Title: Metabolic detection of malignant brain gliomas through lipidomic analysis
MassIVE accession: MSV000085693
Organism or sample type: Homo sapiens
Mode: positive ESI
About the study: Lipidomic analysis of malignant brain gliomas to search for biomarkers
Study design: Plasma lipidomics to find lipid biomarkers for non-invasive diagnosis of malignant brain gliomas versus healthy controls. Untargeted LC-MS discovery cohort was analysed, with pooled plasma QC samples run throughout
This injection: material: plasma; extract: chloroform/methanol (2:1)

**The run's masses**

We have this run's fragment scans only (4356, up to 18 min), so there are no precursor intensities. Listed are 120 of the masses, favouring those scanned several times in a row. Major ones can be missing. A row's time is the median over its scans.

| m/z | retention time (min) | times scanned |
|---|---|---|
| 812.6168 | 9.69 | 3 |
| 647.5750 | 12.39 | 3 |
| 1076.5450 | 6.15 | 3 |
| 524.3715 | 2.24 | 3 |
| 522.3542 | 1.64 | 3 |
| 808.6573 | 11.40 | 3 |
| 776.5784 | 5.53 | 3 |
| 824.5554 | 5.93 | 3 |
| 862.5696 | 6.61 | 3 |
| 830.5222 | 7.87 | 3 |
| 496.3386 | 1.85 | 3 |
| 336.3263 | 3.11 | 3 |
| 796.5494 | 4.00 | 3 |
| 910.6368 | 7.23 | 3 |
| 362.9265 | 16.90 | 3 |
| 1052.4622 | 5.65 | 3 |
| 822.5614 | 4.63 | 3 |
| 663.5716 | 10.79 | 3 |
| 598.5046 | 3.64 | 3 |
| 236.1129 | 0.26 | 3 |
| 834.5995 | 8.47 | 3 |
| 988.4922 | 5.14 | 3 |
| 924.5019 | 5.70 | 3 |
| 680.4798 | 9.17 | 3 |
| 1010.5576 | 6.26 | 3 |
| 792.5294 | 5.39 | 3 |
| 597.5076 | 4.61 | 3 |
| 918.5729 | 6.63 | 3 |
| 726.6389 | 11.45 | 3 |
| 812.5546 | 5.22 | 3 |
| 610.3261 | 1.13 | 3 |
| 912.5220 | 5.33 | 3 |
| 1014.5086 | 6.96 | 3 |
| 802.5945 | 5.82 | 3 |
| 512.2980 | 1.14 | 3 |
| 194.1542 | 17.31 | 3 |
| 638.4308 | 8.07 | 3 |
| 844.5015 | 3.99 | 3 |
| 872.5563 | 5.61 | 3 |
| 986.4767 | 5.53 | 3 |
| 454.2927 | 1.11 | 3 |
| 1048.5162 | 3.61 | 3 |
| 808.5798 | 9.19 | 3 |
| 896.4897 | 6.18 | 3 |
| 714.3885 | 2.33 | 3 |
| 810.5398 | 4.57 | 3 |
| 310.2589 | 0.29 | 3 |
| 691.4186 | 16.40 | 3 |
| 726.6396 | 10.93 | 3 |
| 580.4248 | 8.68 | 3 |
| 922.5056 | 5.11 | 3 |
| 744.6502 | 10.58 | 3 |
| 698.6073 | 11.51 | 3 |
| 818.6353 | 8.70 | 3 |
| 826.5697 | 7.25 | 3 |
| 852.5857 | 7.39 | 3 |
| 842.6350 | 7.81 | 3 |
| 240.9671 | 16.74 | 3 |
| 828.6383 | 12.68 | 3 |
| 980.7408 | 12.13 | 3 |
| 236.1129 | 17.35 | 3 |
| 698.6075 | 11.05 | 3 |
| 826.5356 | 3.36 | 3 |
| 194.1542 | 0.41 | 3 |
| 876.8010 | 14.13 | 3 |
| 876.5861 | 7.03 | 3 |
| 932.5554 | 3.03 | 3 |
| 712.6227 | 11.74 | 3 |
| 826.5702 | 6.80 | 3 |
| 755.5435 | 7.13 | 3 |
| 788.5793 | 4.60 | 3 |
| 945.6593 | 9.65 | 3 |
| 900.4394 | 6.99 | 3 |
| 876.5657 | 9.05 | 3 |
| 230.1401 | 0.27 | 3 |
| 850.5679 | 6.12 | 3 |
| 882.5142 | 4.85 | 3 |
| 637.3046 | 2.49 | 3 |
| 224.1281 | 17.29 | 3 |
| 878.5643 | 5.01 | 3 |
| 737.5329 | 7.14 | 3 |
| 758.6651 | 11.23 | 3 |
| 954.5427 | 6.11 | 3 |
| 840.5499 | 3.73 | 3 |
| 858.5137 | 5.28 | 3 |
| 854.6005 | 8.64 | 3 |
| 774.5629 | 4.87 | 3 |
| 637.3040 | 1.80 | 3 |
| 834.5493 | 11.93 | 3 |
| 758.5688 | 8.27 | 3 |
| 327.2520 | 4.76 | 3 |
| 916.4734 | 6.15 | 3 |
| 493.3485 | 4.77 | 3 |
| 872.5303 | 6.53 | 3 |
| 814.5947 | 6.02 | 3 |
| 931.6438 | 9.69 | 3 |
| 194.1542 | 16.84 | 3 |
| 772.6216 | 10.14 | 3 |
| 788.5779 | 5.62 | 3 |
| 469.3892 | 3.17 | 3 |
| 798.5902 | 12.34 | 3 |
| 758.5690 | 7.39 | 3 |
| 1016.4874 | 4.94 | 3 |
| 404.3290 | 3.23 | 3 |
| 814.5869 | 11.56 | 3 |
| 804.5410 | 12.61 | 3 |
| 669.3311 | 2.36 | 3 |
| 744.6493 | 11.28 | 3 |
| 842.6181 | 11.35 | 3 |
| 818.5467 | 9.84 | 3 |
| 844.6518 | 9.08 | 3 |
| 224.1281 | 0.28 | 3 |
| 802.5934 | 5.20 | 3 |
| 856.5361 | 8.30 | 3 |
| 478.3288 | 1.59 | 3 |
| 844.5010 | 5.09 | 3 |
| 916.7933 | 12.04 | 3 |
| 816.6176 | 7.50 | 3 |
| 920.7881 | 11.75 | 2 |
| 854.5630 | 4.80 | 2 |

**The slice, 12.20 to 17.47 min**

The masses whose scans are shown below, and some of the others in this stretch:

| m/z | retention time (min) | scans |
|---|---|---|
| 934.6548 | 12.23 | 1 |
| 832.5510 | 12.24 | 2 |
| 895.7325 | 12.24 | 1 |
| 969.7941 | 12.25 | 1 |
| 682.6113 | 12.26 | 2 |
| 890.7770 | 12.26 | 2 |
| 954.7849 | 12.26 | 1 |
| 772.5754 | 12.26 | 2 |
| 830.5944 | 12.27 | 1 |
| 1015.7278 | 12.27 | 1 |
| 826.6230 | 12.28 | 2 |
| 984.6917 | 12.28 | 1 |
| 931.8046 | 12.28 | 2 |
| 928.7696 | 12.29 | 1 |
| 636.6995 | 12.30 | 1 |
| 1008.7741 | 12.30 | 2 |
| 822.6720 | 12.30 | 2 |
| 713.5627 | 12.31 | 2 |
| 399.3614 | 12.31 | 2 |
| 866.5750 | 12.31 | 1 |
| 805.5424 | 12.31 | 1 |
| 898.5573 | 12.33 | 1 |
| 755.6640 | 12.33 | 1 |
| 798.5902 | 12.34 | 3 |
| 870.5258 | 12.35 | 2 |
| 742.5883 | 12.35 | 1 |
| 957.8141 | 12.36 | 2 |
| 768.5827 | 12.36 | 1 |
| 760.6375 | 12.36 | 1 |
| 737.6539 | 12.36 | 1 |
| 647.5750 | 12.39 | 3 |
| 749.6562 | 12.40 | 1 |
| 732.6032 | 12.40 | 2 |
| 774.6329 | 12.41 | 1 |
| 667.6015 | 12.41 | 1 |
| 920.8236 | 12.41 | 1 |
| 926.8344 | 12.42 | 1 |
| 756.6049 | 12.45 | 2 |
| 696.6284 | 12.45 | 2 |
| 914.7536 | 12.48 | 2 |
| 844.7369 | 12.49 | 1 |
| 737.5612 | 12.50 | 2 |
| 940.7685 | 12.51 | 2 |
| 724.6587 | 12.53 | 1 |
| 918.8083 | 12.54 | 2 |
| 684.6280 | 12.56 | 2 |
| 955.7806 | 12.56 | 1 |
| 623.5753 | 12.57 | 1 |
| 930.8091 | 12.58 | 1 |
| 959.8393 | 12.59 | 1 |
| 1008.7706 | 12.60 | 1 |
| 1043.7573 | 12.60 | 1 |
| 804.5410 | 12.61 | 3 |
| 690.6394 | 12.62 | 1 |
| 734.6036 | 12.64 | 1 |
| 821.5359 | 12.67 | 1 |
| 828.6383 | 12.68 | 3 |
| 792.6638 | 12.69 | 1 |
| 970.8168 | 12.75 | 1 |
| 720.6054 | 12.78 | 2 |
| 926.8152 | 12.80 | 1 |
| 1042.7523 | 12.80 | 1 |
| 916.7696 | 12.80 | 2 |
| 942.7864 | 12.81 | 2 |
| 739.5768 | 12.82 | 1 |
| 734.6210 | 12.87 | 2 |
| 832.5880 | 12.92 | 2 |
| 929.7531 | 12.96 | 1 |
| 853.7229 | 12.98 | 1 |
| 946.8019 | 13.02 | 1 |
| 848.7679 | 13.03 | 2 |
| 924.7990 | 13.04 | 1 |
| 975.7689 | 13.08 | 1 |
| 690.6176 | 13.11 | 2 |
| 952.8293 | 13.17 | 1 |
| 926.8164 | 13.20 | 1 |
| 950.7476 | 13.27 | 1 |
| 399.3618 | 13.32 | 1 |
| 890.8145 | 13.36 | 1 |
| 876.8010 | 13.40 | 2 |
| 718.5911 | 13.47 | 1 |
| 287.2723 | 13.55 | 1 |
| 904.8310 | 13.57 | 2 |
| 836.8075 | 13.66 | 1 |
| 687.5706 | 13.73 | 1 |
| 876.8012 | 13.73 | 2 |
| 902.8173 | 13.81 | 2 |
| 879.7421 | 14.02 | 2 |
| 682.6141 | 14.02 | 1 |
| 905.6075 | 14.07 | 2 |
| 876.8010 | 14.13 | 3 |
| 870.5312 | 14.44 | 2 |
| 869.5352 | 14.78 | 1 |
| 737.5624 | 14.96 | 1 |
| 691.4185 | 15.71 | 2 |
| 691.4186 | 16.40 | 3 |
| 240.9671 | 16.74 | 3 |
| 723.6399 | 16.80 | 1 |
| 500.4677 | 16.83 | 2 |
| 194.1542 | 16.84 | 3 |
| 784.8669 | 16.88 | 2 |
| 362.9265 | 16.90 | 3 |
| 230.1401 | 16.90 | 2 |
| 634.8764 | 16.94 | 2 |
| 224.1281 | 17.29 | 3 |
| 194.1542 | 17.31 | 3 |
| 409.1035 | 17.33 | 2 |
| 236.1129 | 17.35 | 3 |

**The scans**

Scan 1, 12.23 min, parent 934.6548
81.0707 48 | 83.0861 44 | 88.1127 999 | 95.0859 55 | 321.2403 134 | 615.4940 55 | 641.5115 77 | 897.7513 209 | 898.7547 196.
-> Low-mass fragments fit 95.0859 C7H11+, 88.1127 C5H14N+. No formula scored well. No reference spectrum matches.

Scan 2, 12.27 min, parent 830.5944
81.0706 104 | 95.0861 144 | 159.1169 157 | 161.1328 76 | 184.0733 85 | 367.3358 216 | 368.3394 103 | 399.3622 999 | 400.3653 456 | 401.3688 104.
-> Low-mass fragments fit 161.1328 C12H17+, 95.0861 C7H11+, 81.0706 C6H9+. No formula scored well. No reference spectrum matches.

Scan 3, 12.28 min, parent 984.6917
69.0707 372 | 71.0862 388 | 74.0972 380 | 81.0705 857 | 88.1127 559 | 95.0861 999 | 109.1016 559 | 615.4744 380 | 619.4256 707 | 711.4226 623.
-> Low-mass fragments fit 109.1016 C8H13+, 95.0861 C7H11+, 88.1127 C5H14N+, 81.0705 C6H9+, 74.0972 C4H12N+, 71.0862 C5H11+, 69.0707 C5H9+. No formula scored well. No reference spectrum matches.

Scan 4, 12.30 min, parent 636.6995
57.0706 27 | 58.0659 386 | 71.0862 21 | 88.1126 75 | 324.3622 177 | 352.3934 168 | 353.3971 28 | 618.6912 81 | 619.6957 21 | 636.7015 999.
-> Best ion formula, uncertain: C43H90NO+. A better scan would help confirm this.
Fragment ions: 57.0706 C4H9+; 58.0659 C3H8N+; 71.0862 C5H11+; 88.1126 C5H14N+; 324.3622 C22H46N+; 352.3934 C24H50N+; 618.6912 C43H88N+ (loss of H2O); 636.7015 C43H90NO+ (precursor)

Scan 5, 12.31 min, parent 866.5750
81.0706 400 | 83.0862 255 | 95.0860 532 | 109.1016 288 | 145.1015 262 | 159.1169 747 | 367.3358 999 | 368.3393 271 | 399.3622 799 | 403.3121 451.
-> Low-mass fragments fit 145.1015 C11H13+, 109.1016 C8H13+, 95.0860 C7H11+, 83.0862 C6H11+, 81.0706 C6H9+. No formula scored well. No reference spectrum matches.

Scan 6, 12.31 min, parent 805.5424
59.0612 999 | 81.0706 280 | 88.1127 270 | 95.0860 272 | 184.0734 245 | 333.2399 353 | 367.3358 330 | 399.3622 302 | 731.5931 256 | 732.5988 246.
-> Low-mass fragments fit 95.0860 C7H11+, 88.1127 C5H14N+, 81.0706 C6H9+, 59.0612 C2H7N2+. No formula scored well. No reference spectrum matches.

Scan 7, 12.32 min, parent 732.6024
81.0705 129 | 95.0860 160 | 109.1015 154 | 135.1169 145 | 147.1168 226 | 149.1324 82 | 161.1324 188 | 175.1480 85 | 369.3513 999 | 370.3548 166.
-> Low-mass fragments fit 135.1169 C10H15+, 109.1015 C8H13+, 95.0860 C7H11+, 81.0705 C6H9+. Candidate ion formulas, none certain: C41H82NO9+, score 0.19. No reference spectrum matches.

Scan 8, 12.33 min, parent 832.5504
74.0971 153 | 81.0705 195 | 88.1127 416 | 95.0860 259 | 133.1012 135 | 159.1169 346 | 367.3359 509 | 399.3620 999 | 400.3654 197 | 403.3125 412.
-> Low-mass fragments fit 95.0860 C7H11+, 88.1127 C5H14N+, 81.0705 C6H9+, 74.0971 C4H12N+. No formula scored well. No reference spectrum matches.

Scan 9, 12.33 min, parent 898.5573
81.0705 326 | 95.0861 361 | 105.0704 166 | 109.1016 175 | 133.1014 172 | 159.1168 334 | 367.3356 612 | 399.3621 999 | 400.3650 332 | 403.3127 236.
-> Low-mass fragments fit 133.1014 C10H13+, 109.1016 C8H13+, 105.0704 C8H9+, 95.0861 C7H11+, 81.0705 C6H9+. No formula scored well. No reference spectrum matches.

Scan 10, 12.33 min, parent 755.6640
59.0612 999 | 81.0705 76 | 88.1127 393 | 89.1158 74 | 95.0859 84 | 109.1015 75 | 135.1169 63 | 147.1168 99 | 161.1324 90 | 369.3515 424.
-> Best ion formula, uncertain: C48H87N2O4+. Another ion of the same compound would help confirm this.
Fragment ions: 59.0612 C2H7N2+; 81.0705 C6H9+; 88.1127 C5H14N+; 95.0859 C7H11+; 109.1015 C8H13+; 135.1169 C10H15+; 147.1168 C11H15+; 161.1324 C12H17+

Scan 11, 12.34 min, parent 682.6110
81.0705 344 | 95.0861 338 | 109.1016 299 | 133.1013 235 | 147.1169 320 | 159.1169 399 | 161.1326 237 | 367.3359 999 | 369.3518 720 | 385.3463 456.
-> C45H80NO3+; most likely C45H76O3 as [M+NH4]+. No structure assigned. Likely class: Steroids and steroid derivatives. A better scan would help confirm this.
Fragment ions: 81.0705 C6H9+; 95.0861 C7H11+; 109.1016 C8H13+; 133.1013 C10H13+; 147.1169 C11H15+; 159.1169 C12H15+; 161.1326 C12H17+; 367.3359 C27H43+; 369.3518 C27H45+; 385.3463 C27H45O+

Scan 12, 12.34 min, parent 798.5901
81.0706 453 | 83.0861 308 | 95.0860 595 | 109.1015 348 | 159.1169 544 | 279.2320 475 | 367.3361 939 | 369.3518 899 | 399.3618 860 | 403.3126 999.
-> Low-mass fragments fit 109.1015 C8H13+, 95.0860 C7H11+, 83.0861 C6H11+, 81.0706 C6H9+. No formula scored well. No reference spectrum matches.

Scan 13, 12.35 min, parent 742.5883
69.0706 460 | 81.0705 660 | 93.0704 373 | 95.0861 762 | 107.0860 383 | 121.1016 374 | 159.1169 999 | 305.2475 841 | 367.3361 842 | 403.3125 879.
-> Low-mass fragments fit 121.1016 C9H13+, 107.0860 C8H11+, 95.0861 C7H11+, 93.0704 C7H9+, 81.0705 C6H9+, 69.0706 C5H9+. Candidate ion formulas, none certain: C46H81NO4P+, score 0.12. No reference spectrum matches.

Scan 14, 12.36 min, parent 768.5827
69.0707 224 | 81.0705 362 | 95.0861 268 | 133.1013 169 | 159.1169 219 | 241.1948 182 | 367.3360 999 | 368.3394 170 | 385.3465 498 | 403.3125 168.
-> Best ion formula, uncertain: C40H82NO12+. This spectrum alone may not be enough to confirm it.
Structure candidates for C40H78O12 [M+NH4]+, most likely first: CCCCCCCCCCCC(=O)OCCOCCOCCOCCOCCOCCOCCOCCOCCOC(=O)CCCCCCCCC: 0.23; other: 0.77
Fragment ions: 69.0707 C5H9+; 81.0705 C6H9+; 95.0861 C7H11+; 133.1013 C10H13+; 159.1169 C12H15+; 241.1948 C18H25+; 367.3360 C27H43+; 385.3465 C27H45O+

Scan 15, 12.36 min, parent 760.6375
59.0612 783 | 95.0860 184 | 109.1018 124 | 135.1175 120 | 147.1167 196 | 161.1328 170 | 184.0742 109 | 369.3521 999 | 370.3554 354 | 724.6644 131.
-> Best ion formula, uncertain: C47H86NO6+.
Fragment ions: 95.0860 C7H11+; 109.1018 C8H13+; 135.1175 C10H15+; 147.1167 C11H15+; 161.1328 C12H17+; 369.3521 C27H45+

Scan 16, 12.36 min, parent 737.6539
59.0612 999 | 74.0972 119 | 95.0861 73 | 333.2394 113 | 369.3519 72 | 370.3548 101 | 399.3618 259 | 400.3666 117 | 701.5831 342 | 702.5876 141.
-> Best ion formula, uncertain: C48H85N2O3+. Another ion of the same compound would help confirm this.
Fragment ions: 59.0612 C2H7N2+; 74.0972 C4H12N+; 95.0861 C7H11+; 369.3519 C27H45+

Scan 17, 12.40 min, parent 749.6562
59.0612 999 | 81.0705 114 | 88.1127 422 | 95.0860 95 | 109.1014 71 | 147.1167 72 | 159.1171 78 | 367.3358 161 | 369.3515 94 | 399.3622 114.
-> Best ion formula, uncertain: C49H85N2O3+. Another ion of the same compound would help confirm this.
Fragment ions: 59.0612 C2H7N2+; 81.0705 C6H9+; 88.1127 C5H14N+; 95.0860 C7H11+; 109.1014 C8H13+; 147.1167 C11H15+; 159.1171 C12H15+

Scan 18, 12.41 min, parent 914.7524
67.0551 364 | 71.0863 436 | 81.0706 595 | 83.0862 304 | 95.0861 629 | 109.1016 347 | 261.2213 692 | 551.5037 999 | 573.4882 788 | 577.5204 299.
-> Low-mass fragments fit 109.1016 C8H13+, 95.0861 C7H11+, 83.0862 C6H11+, 81.0706 C6H9+, 71.0863 C5H11+, 67.0551 C5H7+. No formula scored well. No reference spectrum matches.

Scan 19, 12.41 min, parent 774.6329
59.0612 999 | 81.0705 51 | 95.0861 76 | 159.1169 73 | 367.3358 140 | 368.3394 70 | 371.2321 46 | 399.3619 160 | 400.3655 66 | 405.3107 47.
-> Low-mass fragments fit 95.0861 C7H11+, 81.0705 C6H9+, 59.0612 C2H7N2+. No formula scored well. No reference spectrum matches.

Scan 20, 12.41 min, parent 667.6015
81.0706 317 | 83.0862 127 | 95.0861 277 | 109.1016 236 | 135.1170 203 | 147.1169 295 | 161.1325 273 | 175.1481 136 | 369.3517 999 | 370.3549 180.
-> Probably CE 18:1;O, C45H78O3, as [M+H]+.
Fragment ions: 81.0706 C6H9+; 83.0862 C6H11+; 95.0861 C7H11+; 109.1016 C8H13+; 135.1170 C10H15+; 147.1169 C11H15+; 161.1325 C12H17+; 175.1481 C13H19+; 369.3517 C27H45+

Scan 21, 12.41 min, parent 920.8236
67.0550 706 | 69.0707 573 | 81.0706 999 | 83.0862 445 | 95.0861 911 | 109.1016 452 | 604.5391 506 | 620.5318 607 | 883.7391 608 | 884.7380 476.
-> Low-mass fragments fit 109.1016 C8H13+, 95.0861 C7H11+, 83.0862 C6H11+, 81.0706 C6H9+, 69.0707 C5H9+, 67.0550 C5H7+. No formula scored well. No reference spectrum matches.

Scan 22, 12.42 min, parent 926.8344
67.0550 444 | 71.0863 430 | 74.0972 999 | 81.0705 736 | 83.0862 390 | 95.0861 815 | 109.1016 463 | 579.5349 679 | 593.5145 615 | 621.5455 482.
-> Low-mass fragments fit 109.1016 C8H13+, 95.0861 C7H11+, 83.0862 C6H11+, 81.0705 C6H9+, 74.0972 C4H12N+, 71.0863 C5H11+, 67.0550 C5H7+. No formula scored well. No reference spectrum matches.

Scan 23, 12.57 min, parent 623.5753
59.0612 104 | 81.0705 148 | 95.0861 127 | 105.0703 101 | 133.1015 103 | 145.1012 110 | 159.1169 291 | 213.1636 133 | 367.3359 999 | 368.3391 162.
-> Best ion formula, uncertain: C43H75O2+. Likely class: Steroids and steroid derivatives.
Structure candidates, most likely first: CCCCCCCCCCCCCCCC(=O)OC1CCC2(C)C(=CC=C3C2CCC2(C)C3CCC2C(C)CCCC(C)C)C1 as [M+H]+: 0.17; CCCCCCCCCCCCCCCC(=O)OC1CCC2(C)C3CCC4(C)C(C(C)CCCC(C)C)CCC4C3CC3OC32C1 as [M+H-H2O]+: 0.04; other: 0.79
Fragment ions: 81.0705 C6H9+; 95.0861 C7H11+; 105.0703 C8H9+; 133.1015 C10H13+; 145.1012 C11H13+; 159.1169 C12H15+; 213.1636 C16H21+; 367.3359 C27H43+

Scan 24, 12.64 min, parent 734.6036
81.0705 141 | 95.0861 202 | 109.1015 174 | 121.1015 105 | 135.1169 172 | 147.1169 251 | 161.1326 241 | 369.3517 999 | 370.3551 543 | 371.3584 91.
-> Low-mass fragments fit 121.1015 C9H13+, 109.1015 C8H13+, 95.0861 C7H11+, 81.0705 C6H9+. No formula scored well. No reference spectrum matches.

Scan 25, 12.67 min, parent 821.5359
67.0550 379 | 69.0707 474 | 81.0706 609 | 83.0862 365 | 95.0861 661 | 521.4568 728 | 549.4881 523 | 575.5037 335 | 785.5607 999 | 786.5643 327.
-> Losses from the precursor: HCl to 785.5607. Low-mass fragments fit 95.0861 C7H11+, 83.0862 C6H11+, 81.0706 C6H9+, 69.0707 C5H9+, 67.0550 C5H7+. No formula scored well. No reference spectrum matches.

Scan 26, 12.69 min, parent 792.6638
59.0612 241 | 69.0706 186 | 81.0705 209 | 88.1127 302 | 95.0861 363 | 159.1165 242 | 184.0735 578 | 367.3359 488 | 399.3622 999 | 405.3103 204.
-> Low-mass fragments fit 95.0861 C7H11+, 88.1127 C5H14N+, 81.0705 C6H9+, 69.0706 C5H9+, 59.0612 C2H7N2+. No formula scored well. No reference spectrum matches.

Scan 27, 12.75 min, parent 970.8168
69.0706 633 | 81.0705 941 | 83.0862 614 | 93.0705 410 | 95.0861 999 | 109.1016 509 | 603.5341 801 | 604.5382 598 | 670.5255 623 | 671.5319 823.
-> Low-mass fragments fit 109.1016 C8H13+, 95.0861 C7H11+, 93.0705 C7H9+, 83.0862 C6H11+, 81.0705 C6H9+, 69.0706 C5H9+. No formula scored well. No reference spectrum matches.

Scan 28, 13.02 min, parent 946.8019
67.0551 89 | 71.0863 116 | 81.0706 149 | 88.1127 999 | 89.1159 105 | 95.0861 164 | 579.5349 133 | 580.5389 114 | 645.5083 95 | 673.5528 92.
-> Low-mass fragments fit 95.0861 C7H11+, 88.1127 C5H14N+, 81.0706 C6H9+, 71.0863 C5H11+, 67.0551 C5H7+. No formula scored well. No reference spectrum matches.

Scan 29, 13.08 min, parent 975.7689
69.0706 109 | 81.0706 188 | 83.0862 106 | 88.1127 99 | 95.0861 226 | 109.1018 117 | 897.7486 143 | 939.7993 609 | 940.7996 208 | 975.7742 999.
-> The ion is C61H108KO6+. Likely class: Glycerolipids. Another ion of the same compound would help confirm this.
Fragment ions: 69.0706 C5H9+; 81.0706 C6H9+; 83.0862 C6H11+; 95.0861 C7H11+; 109.1018 C8H13+; 897.7486 C59H102KO3+ (loss of C2H6O3); 975.7742 C61H108KO6+ (precursor)

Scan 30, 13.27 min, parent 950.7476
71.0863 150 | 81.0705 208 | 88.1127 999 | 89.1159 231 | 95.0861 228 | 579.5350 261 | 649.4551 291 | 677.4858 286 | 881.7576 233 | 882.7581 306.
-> Low-mass fragments fit 95.0861 C7H11+, 88.1127 C5H14N+, 81.0705 C6H9+, 71.0863 C5H11+. No formula scored well. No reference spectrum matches.

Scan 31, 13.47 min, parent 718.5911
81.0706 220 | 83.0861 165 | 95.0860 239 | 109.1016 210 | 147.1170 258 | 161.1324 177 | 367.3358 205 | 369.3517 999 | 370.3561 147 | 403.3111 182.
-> Low-mass fragments fit 147.1170 C11H15+, 109.1016 C8H13+, 95.0860 C7H11+, 83.0861 C6H11+, 81.0706 C6H9+. No formula scored well. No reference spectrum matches.

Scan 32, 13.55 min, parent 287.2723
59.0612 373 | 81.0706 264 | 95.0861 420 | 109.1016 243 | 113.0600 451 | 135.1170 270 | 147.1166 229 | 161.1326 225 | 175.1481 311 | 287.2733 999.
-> The ion is C21H35+. A better scan would help confirm this.
Fragment ions: 81.0706 C6H9+; 95.0861 C7H11+; 109.1016 C8H13+; 135.1170 C10H15+; 147.1166 C11H15+; 161.1326 C12H17+; 175.1481 C13H19+; 287.2733 C21H35+ (precursor)

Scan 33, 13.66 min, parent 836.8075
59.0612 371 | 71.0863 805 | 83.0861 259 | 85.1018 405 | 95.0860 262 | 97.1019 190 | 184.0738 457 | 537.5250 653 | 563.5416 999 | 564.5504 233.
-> Low-mass fragments fit 97.1019 C7H13+, 95.0860 C7H11+, 85.1018 C6H13+, 83.0861 C6H11+, 71.0863 C5H11+, 59.0612 C2H7N2+. No formula scored well. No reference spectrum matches.

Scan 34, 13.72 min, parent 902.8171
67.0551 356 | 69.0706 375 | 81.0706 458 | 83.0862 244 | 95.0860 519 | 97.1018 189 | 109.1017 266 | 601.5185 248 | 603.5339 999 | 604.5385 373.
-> Best ion formula, uncertain: C55H109NNaO6+. Another ion of the same compound would help confirm this.
Fragment ions: 67.0551 C5H7+; 69.0706 C5H9+; 81.0706 C6H9+; 83.0862 C6H11+; 95.0860 C7H11+; 97.1018 C7H13+; 109.1017 C8H13+; 601.5185 C37H70NaO4+; 603.5339 C37H72NaO4+

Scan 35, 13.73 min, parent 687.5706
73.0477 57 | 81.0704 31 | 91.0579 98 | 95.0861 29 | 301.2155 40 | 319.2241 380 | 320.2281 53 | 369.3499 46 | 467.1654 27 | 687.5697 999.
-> Probably CE 18:2;O, C45H76O3, as [M+Na]+.
Fragment ions: 81.0704 C6H9+; 95.0861 C7H11+; 319.2241 C18H32NaO3+; 687.5697 C45H76NaO3+ (precursor)

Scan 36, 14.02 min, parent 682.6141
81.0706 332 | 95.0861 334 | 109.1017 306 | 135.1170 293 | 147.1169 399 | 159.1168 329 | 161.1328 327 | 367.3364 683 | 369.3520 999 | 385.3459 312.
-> Probably CE 18:2;O, C45H76O3, as [M+NH4]+.
Fragment ions: 81.0706 C6H9+; 95.0861 C7H11+; 109.1017 C8H13+; 135.1170 C10H15+; 147.1169 C11H15+; 159.1168 C12H15+; 161.1328 C12H17+; 367.3364 C27H43+; 369.3520 C27H45+; 385.3459 C27H45O+

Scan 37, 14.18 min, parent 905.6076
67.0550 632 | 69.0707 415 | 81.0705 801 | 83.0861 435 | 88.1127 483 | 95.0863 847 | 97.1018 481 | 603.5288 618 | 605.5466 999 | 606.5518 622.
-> Low-mass fragments fit 97.1018 C7H13+, 95.0863 C7H11+, 88.1127 C5H14N+, 83.0861 C6H11+, 81.0705 C6H9+, 69.0707 C5H9+, 67.0550 C5H7+. No formula scored well. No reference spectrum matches.

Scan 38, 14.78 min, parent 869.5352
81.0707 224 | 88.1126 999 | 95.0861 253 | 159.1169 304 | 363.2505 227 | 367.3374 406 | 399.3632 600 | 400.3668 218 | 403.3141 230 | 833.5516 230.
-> Best ion formula, uncertain: C45H77N2O14+.
Fragment ions: 81.0707 C6H9+; 88.1126 C5H14N+; 95.0861 C7H11+; 159.1169 C12H15+; 363.2505 C17H35N2O6+; 367.3374 C27H43+; 399.3632 C28H47O+; 403.3141 C28H39N2+

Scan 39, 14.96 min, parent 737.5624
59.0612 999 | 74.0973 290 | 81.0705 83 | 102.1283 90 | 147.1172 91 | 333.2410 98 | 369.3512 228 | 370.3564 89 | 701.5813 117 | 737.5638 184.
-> Low-mass fragments fit 147.1172 C11H15+, 102.1283 C6H16N+, 81.0705 C6H9+, 74.0973 C4H12N+, 59.0612 C2H7N2+. No formula scored well. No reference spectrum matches.

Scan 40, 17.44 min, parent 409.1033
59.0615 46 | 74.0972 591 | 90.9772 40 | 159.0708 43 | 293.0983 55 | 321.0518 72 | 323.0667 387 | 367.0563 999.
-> Losses from the precursor: C3H6 to 367.0563. Low-mass fragments fit 74.0972 C4H12N+. Candidate ion formulas, none certain: C19H19F2N2O4S+, score 0.31. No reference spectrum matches.

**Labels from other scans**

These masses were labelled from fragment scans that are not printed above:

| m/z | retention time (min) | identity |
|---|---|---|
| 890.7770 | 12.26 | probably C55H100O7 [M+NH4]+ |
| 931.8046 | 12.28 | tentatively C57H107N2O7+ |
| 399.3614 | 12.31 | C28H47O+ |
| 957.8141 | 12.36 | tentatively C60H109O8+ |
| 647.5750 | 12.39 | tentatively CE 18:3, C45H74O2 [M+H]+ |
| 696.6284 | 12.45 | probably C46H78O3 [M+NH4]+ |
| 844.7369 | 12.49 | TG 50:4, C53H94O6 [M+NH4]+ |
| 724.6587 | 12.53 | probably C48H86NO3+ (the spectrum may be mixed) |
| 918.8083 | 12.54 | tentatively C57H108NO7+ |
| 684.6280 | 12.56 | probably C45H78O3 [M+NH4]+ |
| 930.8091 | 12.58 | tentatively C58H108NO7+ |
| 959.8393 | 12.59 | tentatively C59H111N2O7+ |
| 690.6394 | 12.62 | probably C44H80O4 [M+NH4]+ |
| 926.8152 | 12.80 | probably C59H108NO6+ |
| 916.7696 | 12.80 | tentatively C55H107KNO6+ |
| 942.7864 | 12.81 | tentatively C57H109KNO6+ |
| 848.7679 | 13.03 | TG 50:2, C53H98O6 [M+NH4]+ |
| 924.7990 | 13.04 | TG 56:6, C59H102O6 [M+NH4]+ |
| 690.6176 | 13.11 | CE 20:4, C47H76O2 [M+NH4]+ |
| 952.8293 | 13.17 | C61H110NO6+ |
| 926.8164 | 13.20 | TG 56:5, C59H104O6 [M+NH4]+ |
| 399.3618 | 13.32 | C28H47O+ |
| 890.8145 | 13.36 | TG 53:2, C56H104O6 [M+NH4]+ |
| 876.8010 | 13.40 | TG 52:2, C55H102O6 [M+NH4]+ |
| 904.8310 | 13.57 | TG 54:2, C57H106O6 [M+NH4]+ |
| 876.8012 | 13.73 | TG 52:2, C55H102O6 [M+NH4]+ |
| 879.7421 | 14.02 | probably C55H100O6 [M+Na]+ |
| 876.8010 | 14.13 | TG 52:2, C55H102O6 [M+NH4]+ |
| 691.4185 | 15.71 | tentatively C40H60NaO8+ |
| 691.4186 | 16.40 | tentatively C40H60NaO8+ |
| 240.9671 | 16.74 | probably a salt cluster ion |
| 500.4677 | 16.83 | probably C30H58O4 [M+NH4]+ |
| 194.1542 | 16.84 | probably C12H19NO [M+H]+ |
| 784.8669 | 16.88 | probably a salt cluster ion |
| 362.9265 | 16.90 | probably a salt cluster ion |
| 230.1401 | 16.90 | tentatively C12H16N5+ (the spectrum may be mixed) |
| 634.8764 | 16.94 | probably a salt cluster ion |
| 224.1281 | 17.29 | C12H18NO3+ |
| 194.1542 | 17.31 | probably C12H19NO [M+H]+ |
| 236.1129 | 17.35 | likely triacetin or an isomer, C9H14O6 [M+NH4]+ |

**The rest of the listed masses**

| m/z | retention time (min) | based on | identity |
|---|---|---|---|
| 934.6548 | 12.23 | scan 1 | unlabelled |
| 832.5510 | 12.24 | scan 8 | unlabelled |
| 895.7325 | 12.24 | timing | probably [M+Na]+ of the molecule that gives 890.7770 (C55H100O7) |
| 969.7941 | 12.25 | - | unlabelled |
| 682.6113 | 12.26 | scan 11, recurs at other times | probably C45H76O3 [M+NH4]+ (perhaps background, or a peak's tail) |
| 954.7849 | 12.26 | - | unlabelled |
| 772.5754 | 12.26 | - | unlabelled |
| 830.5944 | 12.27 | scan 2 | unlabelled |
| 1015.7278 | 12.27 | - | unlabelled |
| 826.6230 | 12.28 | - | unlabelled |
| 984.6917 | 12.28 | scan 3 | unlabelled |
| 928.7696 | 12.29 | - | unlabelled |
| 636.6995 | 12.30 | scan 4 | tentatively C43H90NO+ |
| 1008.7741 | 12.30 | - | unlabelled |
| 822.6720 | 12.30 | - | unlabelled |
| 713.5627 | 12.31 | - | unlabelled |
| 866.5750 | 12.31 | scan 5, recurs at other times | unlabelled (perhaps background, or a peak's tail) |
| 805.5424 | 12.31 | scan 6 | unlabelled |
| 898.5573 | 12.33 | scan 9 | unlabelled |
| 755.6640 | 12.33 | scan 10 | tentatively C48H87N2O4+ |
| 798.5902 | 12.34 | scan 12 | unlabelled |
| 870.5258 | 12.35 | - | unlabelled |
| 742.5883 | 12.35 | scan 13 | unlabelled |
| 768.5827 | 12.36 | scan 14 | tentatively C40H82NO12+ |
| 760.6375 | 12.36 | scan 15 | tentatively C47H86NO6+ |
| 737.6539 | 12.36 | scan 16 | tentatively C48H85N2O3+ |
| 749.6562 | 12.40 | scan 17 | tentatively C49H85N2O3+ |
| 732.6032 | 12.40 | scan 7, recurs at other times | unlabelled (perhaps background, or a peak's tail) |
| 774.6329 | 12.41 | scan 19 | unlabelled |
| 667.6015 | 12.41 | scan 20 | likely CE 18:1;O, C45H78O3 [M+H]+ |
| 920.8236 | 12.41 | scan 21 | unlabelled |
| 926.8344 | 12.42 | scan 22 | unlabelled |
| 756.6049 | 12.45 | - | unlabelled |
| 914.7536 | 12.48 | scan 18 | unlabelled |
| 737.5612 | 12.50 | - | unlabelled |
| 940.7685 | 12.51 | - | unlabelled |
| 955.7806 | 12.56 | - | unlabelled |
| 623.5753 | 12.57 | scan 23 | tentatively C43H75O2+ |
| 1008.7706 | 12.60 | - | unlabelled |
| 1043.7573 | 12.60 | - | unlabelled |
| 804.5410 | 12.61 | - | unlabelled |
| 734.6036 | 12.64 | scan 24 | unlabelled |
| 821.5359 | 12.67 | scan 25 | unlabelled |
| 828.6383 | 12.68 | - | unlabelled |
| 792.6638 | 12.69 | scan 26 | unlabelled |
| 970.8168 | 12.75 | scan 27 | unlabelled |
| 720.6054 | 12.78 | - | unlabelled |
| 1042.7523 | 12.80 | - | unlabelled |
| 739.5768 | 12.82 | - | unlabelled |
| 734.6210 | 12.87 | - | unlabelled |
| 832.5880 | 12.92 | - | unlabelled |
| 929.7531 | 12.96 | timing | probably [M+Na]+ of the molecule that gives 924.7990 (TG 56:6) |
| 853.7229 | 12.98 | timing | probably [M+Na]+ of the molecule that gives 848.7679 (TG 50:2) |
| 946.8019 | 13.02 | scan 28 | unlabelled |
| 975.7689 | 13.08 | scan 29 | probably C61H108KO6+ |
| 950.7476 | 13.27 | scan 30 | unlabelled |
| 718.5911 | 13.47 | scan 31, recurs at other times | unlabelled (perhaps background, or a peak's tail) |
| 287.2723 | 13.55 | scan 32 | probably C21H35+ |
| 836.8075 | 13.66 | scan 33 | unlabelled |
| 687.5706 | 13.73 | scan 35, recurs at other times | likely CE 18:2;O, C45H76O3 [M+Na]+ (perhaps background, or a peak's tail) |
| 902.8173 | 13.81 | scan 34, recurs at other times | tentatively C55H109NNaO6+ (perhaps background, or a peak's tail) |
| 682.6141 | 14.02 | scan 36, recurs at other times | likely CE 18:2;O, C45H76O3 [M+NH4]+ (perhaps background, or a peak's tail) |
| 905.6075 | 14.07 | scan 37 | unlabelled |
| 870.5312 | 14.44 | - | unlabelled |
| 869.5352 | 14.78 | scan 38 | tentatively C45H77N2O14+ |
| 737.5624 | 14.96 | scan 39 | unlabelled |
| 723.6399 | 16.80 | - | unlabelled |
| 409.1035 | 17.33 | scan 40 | unlabelled |

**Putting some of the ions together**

- At 12.26 min, 2 masses probably come from one molecule, C55H100O7: 890.7770 [M+NH4]+ and 895.7325 [M+Na]+.
- At 13.03 min, 2 masses probably come from one molecule, TG 50:2 (C53H98O6): 848.7679 [M+NH4]+ and 853.7229 [M+Na]+.
- At 13.04 min, 2 masses probably come from one molecule, TG 56:6 (C59H102O6): 924.7990 [M+NH4]+ and 929.7531 [M+Na]+.